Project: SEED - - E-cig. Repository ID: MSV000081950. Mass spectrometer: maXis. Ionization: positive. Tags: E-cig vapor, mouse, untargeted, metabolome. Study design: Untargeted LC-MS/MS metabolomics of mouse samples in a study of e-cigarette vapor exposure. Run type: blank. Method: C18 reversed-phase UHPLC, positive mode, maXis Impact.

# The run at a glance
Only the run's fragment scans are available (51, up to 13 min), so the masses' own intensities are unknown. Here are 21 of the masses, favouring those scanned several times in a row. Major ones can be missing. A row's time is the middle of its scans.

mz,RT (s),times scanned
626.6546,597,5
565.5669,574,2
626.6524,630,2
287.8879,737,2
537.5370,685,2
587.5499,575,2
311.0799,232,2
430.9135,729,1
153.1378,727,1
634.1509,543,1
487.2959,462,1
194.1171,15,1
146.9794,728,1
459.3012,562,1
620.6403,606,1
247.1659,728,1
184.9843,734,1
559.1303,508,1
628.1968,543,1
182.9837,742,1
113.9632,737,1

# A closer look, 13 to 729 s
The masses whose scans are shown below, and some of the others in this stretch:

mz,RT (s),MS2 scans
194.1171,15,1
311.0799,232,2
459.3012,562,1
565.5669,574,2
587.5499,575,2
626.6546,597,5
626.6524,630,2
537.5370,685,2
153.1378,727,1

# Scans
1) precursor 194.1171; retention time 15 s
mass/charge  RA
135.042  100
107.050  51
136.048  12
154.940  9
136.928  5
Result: Composition C11H16NO2+; not identified further. Estimated probability 1.00.
Peak formulas, by exact mass:
  135.042 = C8H7O2+ (C3H9N lost)
  107.050 = C7H7O+ (C4H9NO lost)
Structure candidates, most likely first:
  (4-carboxyphenyl)methyl-trimethylazanium, C[N+](C)(C)Cc1ccc(C(=O)O)cc1 as [M]+ 0.14
  2-phenyl-2-(trimethylazaniumyl)acetate, C[N+](C)(C)C(C(=O)[O-])c1ccccc1 as [M+H]+ 0.03
  C[N+](C)(C)CC(=O)c1ccc(O)cc1 as [M]+ (in silico) 0.03
  other 0.80

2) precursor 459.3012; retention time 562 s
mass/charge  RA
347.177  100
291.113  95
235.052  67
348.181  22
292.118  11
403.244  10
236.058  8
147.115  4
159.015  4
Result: C28H44O3P+; most likely C28H43O3P as [M+H]+. No structure assigned. Estimated probability 0.91. Likely class: Benzene and substituted derivatives.
Peak formulas, by exact mass:
  347.177 = C20H28O3P+ (C8H16 lost)
  291.113 = C16H20O3P+ (C12H24 lost)
Structure candidates for C28H43O3P [M+H]+, most likely first:
  bis(2,4-ditert-butylphenyl) hydrogen phosphite, CC(C)(C)c1ccc(OP(O)Oc2ccc(C(C)(C)C)cc2C(C)(C)C)c(C(C)(C)C)c1 0.49
  bis(3,5-ditert-butylphenyl) hydrogen phosphite, CC(C)(C)c1cc(OP(O)Oc2cc(C(C)(C)C)cc(C(C)(C)C)c2)cc(C(C)(C)C)c1 0.03
  bis(3,4-ditert-butylphenyl) hydrogen phosphite, CC(C)(C)c1ccc(OP(O)Oc2ccc(C(C)(C)C)c(C(C)(C)C)c2)cc1C(C)(C)C 0.03
  other 0.45

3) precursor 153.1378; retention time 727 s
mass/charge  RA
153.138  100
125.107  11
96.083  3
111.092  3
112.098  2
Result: Composition C9H17N2+; not identified further. Estimated probability 1.00. Likely class: Azepanes.
Peak formulas, by exact mass:
  153.138 = C9H17N2+ (precursor)
  125.107 = C7H13N2+ (C2H4 lost)
  111.092 = C6H11N2+ (C3H6 lost)

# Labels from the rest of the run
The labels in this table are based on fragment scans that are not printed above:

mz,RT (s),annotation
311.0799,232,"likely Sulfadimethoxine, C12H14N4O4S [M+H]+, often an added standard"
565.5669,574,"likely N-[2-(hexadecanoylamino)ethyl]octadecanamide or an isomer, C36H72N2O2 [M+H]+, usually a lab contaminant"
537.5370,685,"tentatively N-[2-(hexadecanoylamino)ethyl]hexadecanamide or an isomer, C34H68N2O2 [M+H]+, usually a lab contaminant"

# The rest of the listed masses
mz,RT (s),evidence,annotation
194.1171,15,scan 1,C11H16NO2+
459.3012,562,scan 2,probably C28H43O3P [M+H]+
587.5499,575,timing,"probably [M+Na]+ of the molecule that gives 565.5669 (likely N-[2-(hexadecanoylamino)ethyl]octadecanamide or an isomer), usually a lab contaminant"
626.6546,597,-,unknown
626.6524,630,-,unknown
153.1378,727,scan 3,C9H17N2+

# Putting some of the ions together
- At 574 s, 2 masses probably come from one molecule, likely N-[2-(hexadecanoylamino)ethyl]octadecanamide or an isomer (C36H72N2O2), usually a lab contaminant: 565.5669 [M+H]+ and 587.5499 [M+Na]+.